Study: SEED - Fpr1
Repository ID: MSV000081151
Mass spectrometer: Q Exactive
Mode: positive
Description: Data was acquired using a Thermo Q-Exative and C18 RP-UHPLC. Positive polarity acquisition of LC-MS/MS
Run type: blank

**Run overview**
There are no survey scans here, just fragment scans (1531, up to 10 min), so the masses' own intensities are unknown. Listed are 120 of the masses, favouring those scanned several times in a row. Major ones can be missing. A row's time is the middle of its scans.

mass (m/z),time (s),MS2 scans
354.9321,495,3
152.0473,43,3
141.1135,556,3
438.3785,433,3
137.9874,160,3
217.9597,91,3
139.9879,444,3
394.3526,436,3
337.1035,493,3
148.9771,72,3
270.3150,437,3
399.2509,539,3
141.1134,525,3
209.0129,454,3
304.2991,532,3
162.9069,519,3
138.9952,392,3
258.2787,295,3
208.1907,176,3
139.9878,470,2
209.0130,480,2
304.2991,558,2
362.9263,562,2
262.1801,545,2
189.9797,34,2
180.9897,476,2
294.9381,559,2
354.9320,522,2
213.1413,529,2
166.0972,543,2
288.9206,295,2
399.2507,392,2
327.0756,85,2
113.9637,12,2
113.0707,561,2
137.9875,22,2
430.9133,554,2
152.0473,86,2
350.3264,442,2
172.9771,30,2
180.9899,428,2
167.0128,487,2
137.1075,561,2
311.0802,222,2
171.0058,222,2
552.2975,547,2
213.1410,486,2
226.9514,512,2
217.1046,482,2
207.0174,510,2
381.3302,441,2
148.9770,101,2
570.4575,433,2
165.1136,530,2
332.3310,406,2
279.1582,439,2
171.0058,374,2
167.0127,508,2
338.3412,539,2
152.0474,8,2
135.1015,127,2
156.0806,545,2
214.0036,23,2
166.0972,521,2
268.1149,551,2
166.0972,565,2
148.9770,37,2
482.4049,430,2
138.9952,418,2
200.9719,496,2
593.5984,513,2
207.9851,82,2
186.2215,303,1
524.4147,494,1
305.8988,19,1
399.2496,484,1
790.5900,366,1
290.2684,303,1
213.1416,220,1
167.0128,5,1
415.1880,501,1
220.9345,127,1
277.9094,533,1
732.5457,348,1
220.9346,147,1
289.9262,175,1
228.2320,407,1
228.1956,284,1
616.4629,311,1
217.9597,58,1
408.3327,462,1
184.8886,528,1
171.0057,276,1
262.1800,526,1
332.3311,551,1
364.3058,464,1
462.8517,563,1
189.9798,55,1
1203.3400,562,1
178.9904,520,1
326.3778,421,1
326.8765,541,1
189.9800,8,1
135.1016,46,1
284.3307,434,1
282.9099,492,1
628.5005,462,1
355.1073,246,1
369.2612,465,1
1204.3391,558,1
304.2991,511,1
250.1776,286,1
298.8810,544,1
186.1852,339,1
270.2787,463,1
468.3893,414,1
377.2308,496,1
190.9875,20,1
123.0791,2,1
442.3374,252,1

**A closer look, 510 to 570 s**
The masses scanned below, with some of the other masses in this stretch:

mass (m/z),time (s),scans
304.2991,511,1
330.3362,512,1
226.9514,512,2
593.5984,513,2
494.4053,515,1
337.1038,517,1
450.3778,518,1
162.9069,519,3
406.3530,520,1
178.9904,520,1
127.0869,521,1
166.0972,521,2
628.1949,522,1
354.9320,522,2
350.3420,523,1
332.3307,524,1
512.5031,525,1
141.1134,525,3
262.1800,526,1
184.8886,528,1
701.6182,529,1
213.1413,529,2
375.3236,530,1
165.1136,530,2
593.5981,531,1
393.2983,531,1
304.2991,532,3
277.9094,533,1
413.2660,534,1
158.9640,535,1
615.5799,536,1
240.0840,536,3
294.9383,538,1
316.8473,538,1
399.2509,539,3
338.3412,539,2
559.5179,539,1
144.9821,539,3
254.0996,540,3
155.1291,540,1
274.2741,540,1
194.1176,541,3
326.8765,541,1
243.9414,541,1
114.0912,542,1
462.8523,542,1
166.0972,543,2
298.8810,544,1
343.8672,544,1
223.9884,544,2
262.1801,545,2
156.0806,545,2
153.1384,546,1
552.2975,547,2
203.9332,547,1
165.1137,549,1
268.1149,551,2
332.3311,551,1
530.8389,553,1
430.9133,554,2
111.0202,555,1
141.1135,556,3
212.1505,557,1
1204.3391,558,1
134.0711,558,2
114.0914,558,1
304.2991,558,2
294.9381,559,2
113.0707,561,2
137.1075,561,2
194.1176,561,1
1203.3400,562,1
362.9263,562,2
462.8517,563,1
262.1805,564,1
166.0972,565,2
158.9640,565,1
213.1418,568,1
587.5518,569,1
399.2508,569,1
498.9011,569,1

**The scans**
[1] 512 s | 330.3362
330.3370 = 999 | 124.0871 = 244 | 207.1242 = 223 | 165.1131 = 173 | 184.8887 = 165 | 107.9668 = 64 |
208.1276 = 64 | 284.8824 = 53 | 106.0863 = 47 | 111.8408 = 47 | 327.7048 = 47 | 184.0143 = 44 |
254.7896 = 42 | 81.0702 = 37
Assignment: Tentative composition C20H44NO2+. This spectrum alone may not be enough to confirm it.

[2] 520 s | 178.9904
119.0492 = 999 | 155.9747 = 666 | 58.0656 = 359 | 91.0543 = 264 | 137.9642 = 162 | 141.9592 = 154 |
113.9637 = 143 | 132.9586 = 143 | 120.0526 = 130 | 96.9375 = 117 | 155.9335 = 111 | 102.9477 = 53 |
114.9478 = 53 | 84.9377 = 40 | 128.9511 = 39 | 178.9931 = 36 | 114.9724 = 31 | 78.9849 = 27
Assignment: Likely inorganic or metal-containing ion.

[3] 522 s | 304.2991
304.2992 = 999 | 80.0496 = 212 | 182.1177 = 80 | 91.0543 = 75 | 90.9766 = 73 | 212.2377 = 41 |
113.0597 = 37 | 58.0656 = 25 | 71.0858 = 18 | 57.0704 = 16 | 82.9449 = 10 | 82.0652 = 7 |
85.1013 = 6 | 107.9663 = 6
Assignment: [M]+ of C21H38N; a weak lead is Benzododecinium, CCCCCCCCCCCC[N+](C)(C)Cc1ccccc1 or something close to it.
Peak assignments: m/z 57.0704 C4H9+ | m/z 58.0656 C3H8N+ | m/z 71.0858 C5H11+ | m/z 80.0496 C5H6N+ | m/z 91.0543 C7H7+ | m/z 212.2377 C14H30N+ (C7H8 lost) | m/z 304.2992 C21H38N+ (precursor)

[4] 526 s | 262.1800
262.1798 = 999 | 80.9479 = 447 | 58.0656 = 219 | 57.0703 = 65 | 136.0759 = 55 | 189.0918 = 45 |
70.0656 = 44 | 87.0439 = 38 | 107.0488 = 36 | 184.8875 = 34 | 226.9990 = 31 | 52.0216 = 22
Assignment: Tentative composition C16H24NO2+. This spectrum alone may not be enough to confirm it.

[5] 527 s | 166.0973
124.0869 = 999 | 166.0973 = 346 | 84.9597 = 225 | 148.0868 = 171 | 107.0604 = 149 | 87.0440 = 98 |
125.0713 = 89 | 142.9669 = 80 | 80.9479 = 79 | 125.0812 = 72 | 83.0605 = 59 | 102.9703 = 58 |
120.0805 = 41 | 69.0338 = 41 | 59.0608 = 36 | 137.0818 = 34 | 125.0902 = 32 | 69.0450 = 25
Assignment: C8H12N3O+; most likely C8H11N3O as [M+H]+. No structure assigned.
Peak assignments: m/z 69.0338 C4H5O+ (C4H7N3 lost) | m/z 83.0605 C4H7N2+ (C4H5NO lost) | m/z 107.0604 C6H7N2+ (C2H5NO lost) | m/z 124.0869 C6H10N3+ (C2H2O lost) | m/z 125.0713 C6H9N2O+ (C2H3N lost) | m/z 148.0868 C8H10N3+ (H2O lost) | m/z 166.0973 C8H12N3O+ (precursor)

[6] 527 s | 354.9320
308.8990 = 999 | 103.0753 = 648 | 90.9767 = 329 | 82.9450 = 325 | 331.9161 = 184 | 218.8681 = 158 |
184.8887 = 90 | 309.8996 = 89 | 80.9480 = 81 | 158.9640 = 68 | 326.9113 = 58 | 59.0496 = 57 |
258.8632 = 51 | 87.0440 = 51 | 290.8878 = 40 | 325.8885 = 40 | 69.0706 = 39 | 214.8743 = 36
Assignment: Likely inorganic or metal-containing ion.

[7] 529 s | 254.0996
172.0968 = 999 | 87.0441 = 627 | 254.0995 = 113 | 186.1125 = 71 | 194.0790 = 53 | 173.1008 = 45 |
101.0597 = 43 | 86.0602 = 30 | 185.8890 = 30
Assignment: Tentatively 2-[acetyl(2-acetyloxyethyl)amino]ethyl acetate, CC(=O)OCCN(CCOC(C)=O)C(C)=O (C10H17NO5, [M+Na]+). Likely class: Carboxylic acids and derivatives.
Peak assignments: m/z 87.0441 C4H7O2+ (C6H10NNaO3 lost) | m/z 101.0597 C5H9O2+ (C5H8NNaO3 lost) | m/z 172.0968 C8H14NO3+ (C2H3NaO2 lost) | m/z 186.1125 C9H16NO3+ (CHNaO2 lost) | m/z 194.0790 C8H13NNaO3+ (C2H4O2 lost) | m/z 254.0995 C10H17NNaO5+ (precursor)
Candidates for C10H17NO5 [M+Na]+, with the chance of each: 2-[acetyl(2-acetyloxyethyl)amino]ethyl acetate, CC(=O)OCCN(CCOC(C)=O)C(C)=O, p=0.65 | none of these, p=0.35

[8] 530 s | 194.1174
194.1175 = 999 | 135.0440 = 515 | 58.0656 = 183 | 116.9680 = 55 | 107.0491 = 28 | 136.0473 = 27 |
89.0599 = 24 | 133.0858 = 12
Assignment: Tentatively (4-carboxyphenyl)methyl-trimethylazanium, C[N+](C)(C)Cc1ccc(C(=O)O)cc1 (C11H16NO2, [M]+).
Peak assignments: m/z 58.0656 C3H8N+ (C8H8O2 lost) | m/z 107.0491 C7H7O+ (C4H9NO lost) | m/z 135.0440 C8H7O2+ (C3H9N lost) | m/z 194.1175 C11H16NO2+ (precursor)
Candidates for C11H16NO2 [M]+, with the chance of each: (4-carboxyphenyl)methyl-trimethylazanium, C[N+](C)(C)Cc1ccc(C(=O)O)cc1, p=0.57 | (3-carboxyphenyl)methyl-trimethylazanium, C[N+](C)(C)Cc1cccc(C(=O)O)c1, p=0.06 | none of these, p=0.37

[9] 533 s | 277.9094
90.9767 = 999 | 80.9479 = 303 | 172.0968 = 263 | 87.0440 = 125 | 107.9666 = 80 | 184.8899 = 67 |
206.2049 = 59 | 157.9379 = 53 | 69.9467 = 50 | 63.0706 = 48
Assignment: Likely inorganic or metal-containing ion.

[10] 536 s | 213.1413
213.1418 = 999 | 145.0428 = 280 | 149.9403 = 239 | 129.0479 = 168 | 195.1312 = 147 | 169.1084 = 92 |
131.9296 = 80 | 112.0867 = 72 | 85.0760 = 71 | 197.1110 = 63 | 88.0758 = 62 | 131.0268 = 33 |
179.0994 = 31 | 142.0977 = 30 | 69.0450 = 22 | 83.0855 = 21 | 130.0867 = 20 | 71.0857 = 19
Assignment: Precursor loses H2O to 195.1312. No formula scored well. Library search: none.

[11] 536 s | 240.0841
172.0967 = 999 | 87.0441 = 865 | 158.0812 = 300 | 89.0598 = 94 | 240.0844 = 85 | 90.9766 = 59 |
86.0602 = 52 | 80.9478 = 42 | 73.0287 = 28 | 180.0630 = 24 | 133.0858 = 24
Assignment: Tentative composition C9H15NNaO5+. Another ion of the same compound would help confirm this.
Peak assignments: m/z 86.0602 C4H8NO+ (C5H7NaO4 lost) | m/z 87.0441 C4H7O2+ (C5H8NNaO3 lost) | m/z 89.0598 C4H9O2+ (C5H6NNaO3 lost) | m/z 158.0812 C7H12NO3+ (C2H3NaO2 lost) | m/z 172.0967 C8H14NO3+ (CHNaO2 lost) | m/z 240.0844 C9H15NNaO5+ (precursor)

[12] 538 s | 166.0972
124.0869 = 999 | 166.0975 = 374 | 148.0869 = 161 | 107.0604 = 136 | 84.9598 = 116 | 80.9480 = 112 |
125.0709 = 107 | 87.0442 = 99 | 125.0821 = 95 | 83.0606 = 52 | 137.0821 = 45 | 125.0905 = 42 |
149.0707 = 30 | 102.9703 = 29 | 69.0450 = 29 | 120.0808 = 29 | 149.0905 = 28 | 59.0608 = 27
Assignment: C8H12N3O+; most likely C8H11N3O as [M+H]+. No structure assigned.
Peak assignments: m/z 83.0606 C4H7N2+ (C4H5NO lost) | m/z 107.0604 C6H7N2+ (C2H5NO lost) | m/z 124.0869 C6H10N3+ (C2H2O lost) | m/z 125.0709 C6H9N2O+ (C2H3N lost) | m/z 148.0869 C8H10N3+ (H2O lost) | m/z 166.0975 C8H12N3O+ (precursor)
Candidates for C8H11N3O [M+H]+, with the chance of each: N-(2,4-diaminophenyl)acetamide, CC(=O)Nc1ccc(N)cc1N, p=0.08 | CC(=O)Nc1cnc(C)nc1C (in silico), p=0.05 | N-(2,5-dimethylpyrimidin-4-yl)acetamide, CC(=O)Nc1nc(C)ncc1C (in silico), p=0.03 | none of these, p=0.84

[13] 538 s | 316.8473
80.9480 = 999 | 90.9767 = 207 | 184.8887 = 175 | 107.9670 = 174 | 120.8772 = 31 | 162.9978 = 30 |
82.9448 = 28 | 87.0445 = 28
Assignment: Likely inorganic or metal-containing ion.

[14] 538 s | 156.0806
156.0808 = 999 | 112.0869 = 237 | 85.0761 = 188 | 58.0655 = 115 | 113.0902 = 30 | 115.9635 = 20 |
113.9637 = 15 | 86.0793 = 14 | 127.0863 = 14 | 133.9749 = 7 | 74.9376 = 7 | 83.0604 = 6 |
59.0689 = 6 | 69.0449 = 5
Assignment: No formula scored well. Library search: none.

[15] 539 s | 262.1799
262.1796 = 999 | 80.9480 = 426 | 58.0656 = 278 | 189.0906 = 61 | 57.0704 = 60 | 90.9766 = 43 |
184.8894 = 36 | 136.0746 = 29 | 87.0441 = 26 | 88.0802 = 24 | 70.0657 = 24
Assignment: Tentative composition C16H24NO2+. A better scan would help confirm this.

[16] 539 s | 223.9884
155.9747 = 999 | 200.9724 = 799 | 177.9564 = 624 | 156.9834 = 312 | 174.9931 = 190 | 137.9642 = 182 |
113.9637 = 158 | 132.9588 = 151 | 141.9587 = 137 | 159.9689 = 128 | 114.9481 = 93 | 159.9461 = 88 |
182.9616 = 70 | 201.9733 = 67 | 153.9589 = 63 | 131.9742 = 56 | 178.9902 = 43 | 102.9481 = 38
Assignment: Likely inorganic or metal-containing ion.

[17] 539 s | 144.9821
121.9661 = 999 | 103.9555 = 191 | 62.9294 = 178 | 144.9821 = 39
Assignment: Likely inorganic or metal-containing ion.

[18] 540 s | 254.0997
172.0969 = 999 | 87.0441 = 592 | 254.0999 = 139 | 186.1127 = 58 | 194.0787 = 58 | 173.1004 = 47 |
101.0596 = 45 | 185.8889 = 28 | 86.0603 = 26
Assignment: Tentatively 2-[acetyl(2-acetyloxyethyl)amino]ethyl acetate, CC(=O)OCCN(CCOC(C)=O)C(C)=O (C10H17NO5, [M+Na]+).
Peak assignments: m/z 87.0441 C4H7O2+ (C6H10NNaO3 lost) | m/z 101.0596 C5H9O2+ (C5H8NNaO3 lost) | m/z 172.0969 C8H14NO3+ (C2H3NaO2 lost) | m/z 186.1127 C9H16NO3+ (CHNaO2 lost) | m/z 194.0787 C8H13NNaO3+ (C2H4O2 lost) | m/z 254.0999 C10H17NNaO5+ (precursor)
Candidates for C10H17NO5 [M+Na]+, with the chance of each: 2-[acetyl(2-acetyloxyethyl)amino]ethyl acetate, CC(=O)OCCN(CCOC(C)=O)C(C)=O, p=0.65 | none of these, p=0.35

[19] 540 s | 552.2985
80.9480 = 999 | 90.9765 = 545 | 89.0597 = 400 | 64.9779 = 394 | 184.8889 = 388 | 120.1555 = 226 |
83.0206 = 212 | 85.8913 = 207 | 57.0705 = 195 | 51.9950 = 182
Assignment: No formula scored well. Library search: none.

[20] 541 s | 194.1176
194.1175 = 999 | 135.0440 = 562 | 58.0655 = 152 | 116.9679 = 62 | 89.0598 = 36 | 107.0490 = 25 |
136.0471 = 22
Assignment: Tentatively (4-carboxyphenyl)methyl-trimethylazanium, C[N+](C)(C)Cc1ccc(C(=O)O)cc1 (C11H16NO2, [M]+).
Peak assignments: m/z 58.0655 C3H8N+ (C8H8O2 lost) | m/z 107.0490 C7H7O+ (C4H9NO lost) | m/z 135.0440 C8H7O2+ (C3H9N lost) | m/z 194.1175 C11H16NO2+ (precursor)
Candidates for C11H16NO2 [M]+, with the chance of each: (4-carboxyphenyl)methyl-trimethylazanium, C[N+](C)(C)Cc1ccc(C(=O)O)cc1, p=0.57 | (3-carboxyphenyl)methyl-trimethylazanium, C[N+](C)(C)Cc1cccc(C(=O)O)c1, p=0.06 | none of these, p=0.37

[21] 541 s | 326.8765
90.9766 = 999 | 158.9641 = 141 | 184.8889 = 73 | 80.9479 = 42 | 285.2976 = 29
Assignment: Likely inorganic or metal-containing ion.

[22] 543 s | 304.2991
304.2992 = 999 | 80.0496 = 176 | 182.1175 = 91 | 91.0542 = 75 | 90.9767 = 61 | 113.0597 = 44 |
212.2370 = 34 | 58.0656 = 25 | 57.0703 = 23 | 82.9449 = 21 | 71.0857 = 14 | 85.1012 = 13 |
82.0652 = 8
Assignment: [M]+ of C21H38N; a weak lead is Benzododecinium, CCCCCCCCCCCC[N+](C)(C)Cc1ccccc1 or something close to it.
Peak assignments: m/z 57.0703 C4H9+ | m/z 58.0656 C3H8N+ | m/z 71.0857 C5H11+ | m/z 80.0496 C5H6N+ | m/z 82.0652 C5H8N+ | m/z 85.1012 C6H13+ | m/z 91.0542 C7H7+ | m/z 212.2370 C14H30N+ (C7H8 lost) | m/z 304.2992 C21H38N+ (precursor)

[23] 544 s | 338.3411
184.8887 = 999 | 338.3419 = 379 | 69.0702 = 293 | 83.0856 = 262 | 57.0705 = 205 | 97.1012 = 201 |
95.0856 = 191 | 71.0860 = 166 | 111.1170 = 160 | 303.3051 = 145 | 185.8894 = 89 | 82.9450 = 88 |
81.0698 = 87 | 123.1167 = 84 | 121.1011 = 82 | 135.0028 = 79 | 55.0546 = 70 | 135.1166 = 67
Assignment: Ion formula C22H44NO+; adduct and structure open. A better scan would help confirm this.
Peak assignments: m/z 55.0546 C4H7+ | m/z 57.0705 C4H9+ | m/z 69.0702 C5H9+ | m/z 71.0860 C5H11+ | m/z 81.0698 C6H9+ | m/z 83.0856 C6H11+ | m/z 95.0856 C7H11+ | m/z 97.1012 C7H13+ | m/z 111.1170 C8H15+ | m/z 121.1011 C9H13+ | m/z 123.1167 C9H15+ | m/z 135.1166 C10H15+ | m/z 303.3051 C22H39+ (H2O + NH3 lost) | m/z 338.3419 C22H44NO+ (precursor)

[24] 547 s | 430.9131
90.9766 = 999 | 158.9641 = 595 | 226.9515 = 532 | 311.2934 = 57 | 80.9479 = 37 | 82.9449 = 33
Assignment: Likely salt cluster ion.

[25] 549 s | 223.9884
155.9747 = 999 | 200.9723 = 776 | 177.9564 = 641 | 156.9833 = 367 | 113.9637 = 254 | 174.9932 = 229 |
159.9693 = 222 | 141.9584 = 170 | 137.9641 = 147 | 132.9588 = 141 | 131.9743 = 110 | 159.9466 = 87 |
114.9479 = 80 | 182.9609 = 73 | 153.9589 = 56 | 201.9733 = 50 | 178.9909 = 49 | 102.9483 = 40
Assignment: Likely inorganic or metal-containing ion.

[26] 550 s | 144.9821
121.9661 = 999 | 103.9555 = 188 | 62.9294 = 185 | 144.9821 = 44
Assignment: Likely inorganic or metal-containing ion.

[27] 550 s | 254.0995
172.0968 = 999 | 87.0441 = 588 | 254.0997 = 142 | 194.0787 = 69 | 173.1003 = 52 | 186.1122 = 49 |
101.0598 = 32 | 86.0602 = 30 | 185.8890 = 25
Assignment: Tentatively 2-[acetyl(2-acetyloxyethyl)amino]ethyl acetate, CC(=O)OCCN(CCOC(C)=O)C(C)=O (C10H17NO5, [M+Na]+). Likely class: Carboxylic acids and derivatives.
Peak assignments: m/z 87.0441 C4H7O2+ (C6H10NNaO3 lost) | m/z 172.0968 C8H14NO3+ (C2H3NaO2 lost) | m/z 186.1122 C9H16NO3+ (CHNaO2 lost) | m/z 194.0787 C8H13NNaO3+ (C2H4O2 lost) | m/z 254.0997 C10H17NNaO5+ (precursor)
Candidates for C10H17NO5 [M+Na]+, with the chance of each: 2-[acetyl(2-acetyloxyethyl)amino]ethyl acetate, CC(=O)OCCN(CCOC(C)=O)C(C)=O, p=0.65 | none of these, p=0.35

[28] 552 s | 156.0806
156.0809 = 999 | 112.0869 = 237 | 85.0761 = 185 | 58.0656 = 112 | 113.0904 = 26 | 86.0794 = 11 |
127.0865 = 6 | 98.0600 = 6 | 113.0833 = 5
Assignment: No formula scored well. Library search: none.

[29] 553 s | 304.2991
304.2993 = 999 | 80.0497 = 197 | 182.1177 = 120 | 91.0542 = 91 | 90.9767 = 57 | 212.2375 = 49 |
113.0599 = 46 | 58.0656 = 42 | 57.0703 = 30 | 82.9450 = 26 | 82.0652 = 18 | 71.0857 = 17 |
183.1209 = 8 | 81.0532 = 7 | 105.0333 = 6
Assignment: [M]+ of C21H38N; a weak lead is Benzododecinium, CCCCCCCCCCCC[N+](C)(C)Cc1ccccc1 or something close to it.
Peak assignments: m/z 57.0703 C4H9+ | m/z 58.0656 C3H8N+ | m/z 71.0857 C5H11+ | m/z 80.0497 C5H6N+ | m/z 82.0652 C5H8N+ | m/z 91.0542 C7H7+ | m/z 212.2375 C14H30N+ (C7H8 lost) | m/z 304.2993 C21H38N+ (precursor)

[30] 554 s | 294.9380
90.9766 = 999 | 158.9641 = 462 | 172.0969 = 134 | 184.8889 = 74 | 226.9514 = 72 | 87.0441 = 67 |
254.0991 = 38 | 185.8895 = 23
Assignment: Likely salt cluster ion.

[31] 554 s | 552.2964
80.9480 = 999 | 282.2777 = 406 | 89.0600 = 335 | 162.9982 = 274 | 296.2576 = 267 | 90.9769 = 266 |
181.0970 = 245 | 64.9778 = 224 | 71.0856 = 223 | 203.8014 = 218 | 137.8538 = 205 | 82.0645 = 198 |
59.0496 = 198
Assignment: No formula scored well. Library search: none.

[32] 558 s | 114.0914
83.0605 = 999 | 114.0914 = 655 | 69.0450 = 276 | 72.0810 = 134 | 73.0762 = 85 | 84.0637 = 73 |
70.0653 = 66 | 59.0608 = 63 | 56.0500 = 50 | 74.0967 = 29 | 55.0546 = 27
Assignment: Ion formula C6H12NO+; adduct and structure open.

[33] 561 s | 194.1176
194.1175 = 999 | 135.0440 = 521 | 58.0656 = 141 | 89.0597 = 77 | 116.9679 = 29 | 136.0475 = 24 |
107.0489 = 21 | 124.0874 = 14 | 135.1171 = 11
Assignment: Tentatively (4-carboxyphenyl)methyl-trimethylazanium, C[N+](C)(C)Cc1ccc(C(=O)O)cc1 (C11H16NO2, [M]+).
Peak assignments: m/z 58.0656 C3H8N+ (C8H8O2 lost) | m/z 107.0489 C7H7O+ (C4H9NO lost) | m/z 135.0440 C8H7O2+ (C3H9N lost) | m/z 194.1175 C11H16NO2+ (precursor)
Candidates for C11H16NO2 [M]+, with the chance of each: (4-carboxyphenyl)methyl-trimethylazanium, C[N+](C)(C)Cc1ccc(C(=O)O)cc1, p=0.56 | (3-carboxyphenyl)methyl-trimethylazanium, C[N+](C)(C)Cc1cccc(C(=O)O)c1, p=0.06 | none of these, p=0.38

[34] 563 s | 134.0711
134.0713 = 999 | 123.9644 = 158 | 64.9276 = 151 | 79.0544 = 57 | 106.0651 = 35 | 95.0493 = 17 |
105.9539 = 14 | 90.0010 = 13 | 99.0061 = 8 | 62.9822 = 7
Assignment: Ion formula C7H8N3+; adduct and structure open.

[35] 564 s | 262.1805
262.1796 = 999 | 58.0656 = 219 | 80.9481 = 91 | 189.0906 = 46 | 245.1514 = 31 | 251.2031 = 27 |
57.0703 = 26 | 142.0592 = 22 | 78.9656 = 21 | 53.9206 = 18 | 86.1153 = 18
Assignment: C16H24NO2+; most likely C16H23NO2 as [M+H]+. No structure assigned.
Peak assignments: m/z 57.0703 C4H9+ | m/z 58.0656 C3H8N+ | m/z 189.0906 C12H13O2+ (C4H11N lost) | m/z 262.1796 C16H24NO2+ (precursor)

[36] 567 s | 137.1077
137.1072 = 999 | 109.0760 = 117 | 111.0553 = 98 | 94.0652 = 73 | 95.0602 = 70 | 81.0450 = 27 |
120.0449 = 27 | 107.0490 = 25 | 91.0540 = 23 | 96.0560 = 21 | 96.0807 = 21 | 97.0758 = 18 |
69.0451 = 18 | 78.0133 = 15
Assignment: C8H13N2+; most likely C8H12N2 as [M+H]+. No structure assigned.
Peak assignments: m/z 69.0451 C3H5N2+ (C5H8 lost) | m/z 81.0450 C4H5N2+ (C4H8 lost) | m/z 91.0540 C7H7+ (CH6N2 lost) | m/z 94.0652 C6H8N+ (C2H5N lost) | m/z 95.0602 C5H7N2+ (C3H6 lost) | m/z 96.0807 C6H10N+ (C2H3N lost) | m/z 97.0758 C5H9N2+ (C3H4 lost) | m/z 109.0760 C6H9N2+ (C2H4 lost) | m/z 137.1072 C8H13N2+ (precursor)

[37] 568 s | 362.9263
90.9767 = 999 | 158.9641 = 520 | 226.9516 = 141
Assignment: Likely salt cluster ion.

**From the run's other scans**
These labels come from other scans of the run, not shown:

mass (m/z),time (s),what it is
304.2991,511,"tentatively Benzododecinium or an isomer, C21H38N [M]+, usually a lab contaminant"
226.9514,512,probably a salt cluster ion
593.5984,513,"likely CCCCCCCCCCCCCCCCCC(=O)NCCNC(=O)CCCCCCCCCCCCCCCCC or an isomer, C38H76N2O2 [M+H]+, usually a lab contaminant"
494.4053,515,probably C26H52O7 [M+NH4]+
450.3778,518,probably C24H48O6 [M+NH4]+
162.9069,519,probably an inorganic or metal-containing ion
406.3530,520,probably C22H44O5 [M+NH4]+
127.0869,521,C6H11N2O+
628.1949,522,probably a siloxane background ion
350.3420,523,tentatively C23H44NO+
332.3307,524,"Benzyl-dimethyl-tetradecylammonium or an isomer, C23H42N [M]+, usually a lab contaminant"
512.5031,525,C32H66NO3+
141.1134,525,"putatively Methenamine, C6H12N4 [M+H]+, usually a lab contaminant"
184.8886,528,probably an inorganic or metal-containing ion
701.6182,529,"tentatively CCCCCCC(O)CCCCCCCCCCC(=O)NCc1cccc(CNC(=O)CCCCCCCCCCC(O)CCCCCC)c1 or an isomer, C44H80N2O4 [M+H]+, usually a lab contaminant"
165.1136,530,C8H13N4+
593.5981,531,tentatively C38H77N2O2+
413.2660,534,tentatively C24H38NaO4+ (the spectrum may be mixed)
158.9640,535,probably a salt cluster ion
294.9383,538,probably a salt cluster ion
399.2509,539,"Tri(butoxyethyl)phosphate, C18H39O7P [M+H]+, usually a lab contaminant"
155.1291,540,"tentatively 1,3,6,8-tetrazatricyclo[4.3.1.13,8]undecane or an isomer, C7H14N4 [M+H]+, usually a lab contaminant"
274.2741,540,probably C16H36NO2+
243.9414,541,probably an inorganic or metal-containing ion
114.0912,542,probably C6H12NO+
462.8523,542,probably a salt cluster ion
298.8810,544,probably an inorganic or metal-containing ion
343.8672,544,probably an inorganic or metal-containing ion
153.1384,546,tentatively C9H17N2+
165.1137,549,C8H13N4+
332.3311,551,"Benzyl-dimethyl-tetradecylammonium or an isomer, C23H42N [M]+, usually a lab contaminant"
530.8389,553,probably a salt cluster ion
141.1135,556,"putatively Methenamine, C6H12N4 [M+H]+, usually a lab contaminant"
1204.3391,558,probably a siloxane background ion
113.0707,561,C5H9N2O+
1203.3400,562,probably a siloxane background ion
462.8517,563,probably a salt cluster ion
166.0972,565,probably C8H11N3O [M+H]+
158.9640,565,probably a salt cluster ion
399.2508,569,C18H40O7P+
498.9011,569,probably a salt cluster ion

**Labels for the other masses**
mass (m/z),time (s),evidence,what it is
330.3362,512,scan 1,tentatively C20H44NO2+
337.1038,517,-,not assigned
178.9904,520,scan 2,probably an inorganic or metal-containing ion
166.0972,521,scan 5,probably C8H11N3O [M+H]+
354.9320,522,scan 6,probably an inorganic or metal-containing ion
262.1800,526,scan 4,tentatively C16H24NO2+
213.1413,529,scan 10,not assigned
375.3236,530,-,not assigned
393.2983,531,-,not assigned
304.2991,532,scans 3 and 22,"tentatively Benzododecinium or an isomer, C21H38N [M]+, usually a lab contaminant"
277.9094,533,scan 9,probably an inorganic or metal-containing ion
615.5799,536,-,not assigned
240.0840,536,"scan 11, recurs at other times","tentatively C9H15NNaO5+ (perhaps background, or a peak's tail)"
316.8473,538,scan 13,probably an inorganic or metal-containing ion
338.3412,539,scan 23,probably C22H44NO+
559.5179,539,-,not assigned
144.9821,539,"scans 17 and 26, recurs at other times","probably an inorganic or metal-containing ion (perhaps background, or a peak's tail)"
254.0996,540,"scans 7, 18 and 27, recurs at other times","tentatively 2-[acetyl(2-acetyloxyethyl)amino]ethyl acetate, C10H17NO5 [M+Na]+, usually a lab contaminant (perhaps background, or a peak's tail)"
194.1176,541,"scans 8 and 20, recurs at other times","tentatively (4-carboxyphenyl)methyl-trimethylazanium, C11H16NO2 [M]+, usually a lab contaminant (perhaps background, or a peak's tail)"
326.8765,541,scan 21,probably an inorganic or metal-containing ion
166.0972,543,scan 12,probably C8H11N3O [M+H]+
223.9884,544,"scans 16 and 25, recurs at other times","probably an inorganic or metal-containing ion (perhaps background, or a peak's tail)"
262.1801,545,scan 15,tentatively C16H24NO2+
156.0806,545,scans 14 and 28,not assigned
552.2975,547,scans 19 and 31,not assigned
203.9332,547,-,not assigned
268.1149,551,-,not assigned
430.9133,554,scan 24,probably a salt cluster ion
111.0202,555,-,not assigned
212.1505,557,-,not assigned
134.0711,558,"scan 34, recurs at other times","probably C7H8N3+ (perhaps background, or a peak's tail)"
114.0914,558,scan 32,probably C6H12NO+
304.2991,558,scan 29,"tentatively Benzododecinium or an isomer, C21H38N [M]+, usually a lab contaminant"
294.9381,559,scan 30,probably a salt cluster ion
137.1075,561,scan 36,probably C8H12N2 [M+H]+
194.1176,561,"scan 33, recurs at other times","tentatively (4-carboxyphenyl)methyl-trimethylazanium, C11H16NO2 [M]+, usually a lab contaminant (perhaps background, or a peak's tail)"
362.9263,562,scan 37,probably a salt cluster ion
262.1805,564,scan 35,probably C16H23NO2 [M+H]+
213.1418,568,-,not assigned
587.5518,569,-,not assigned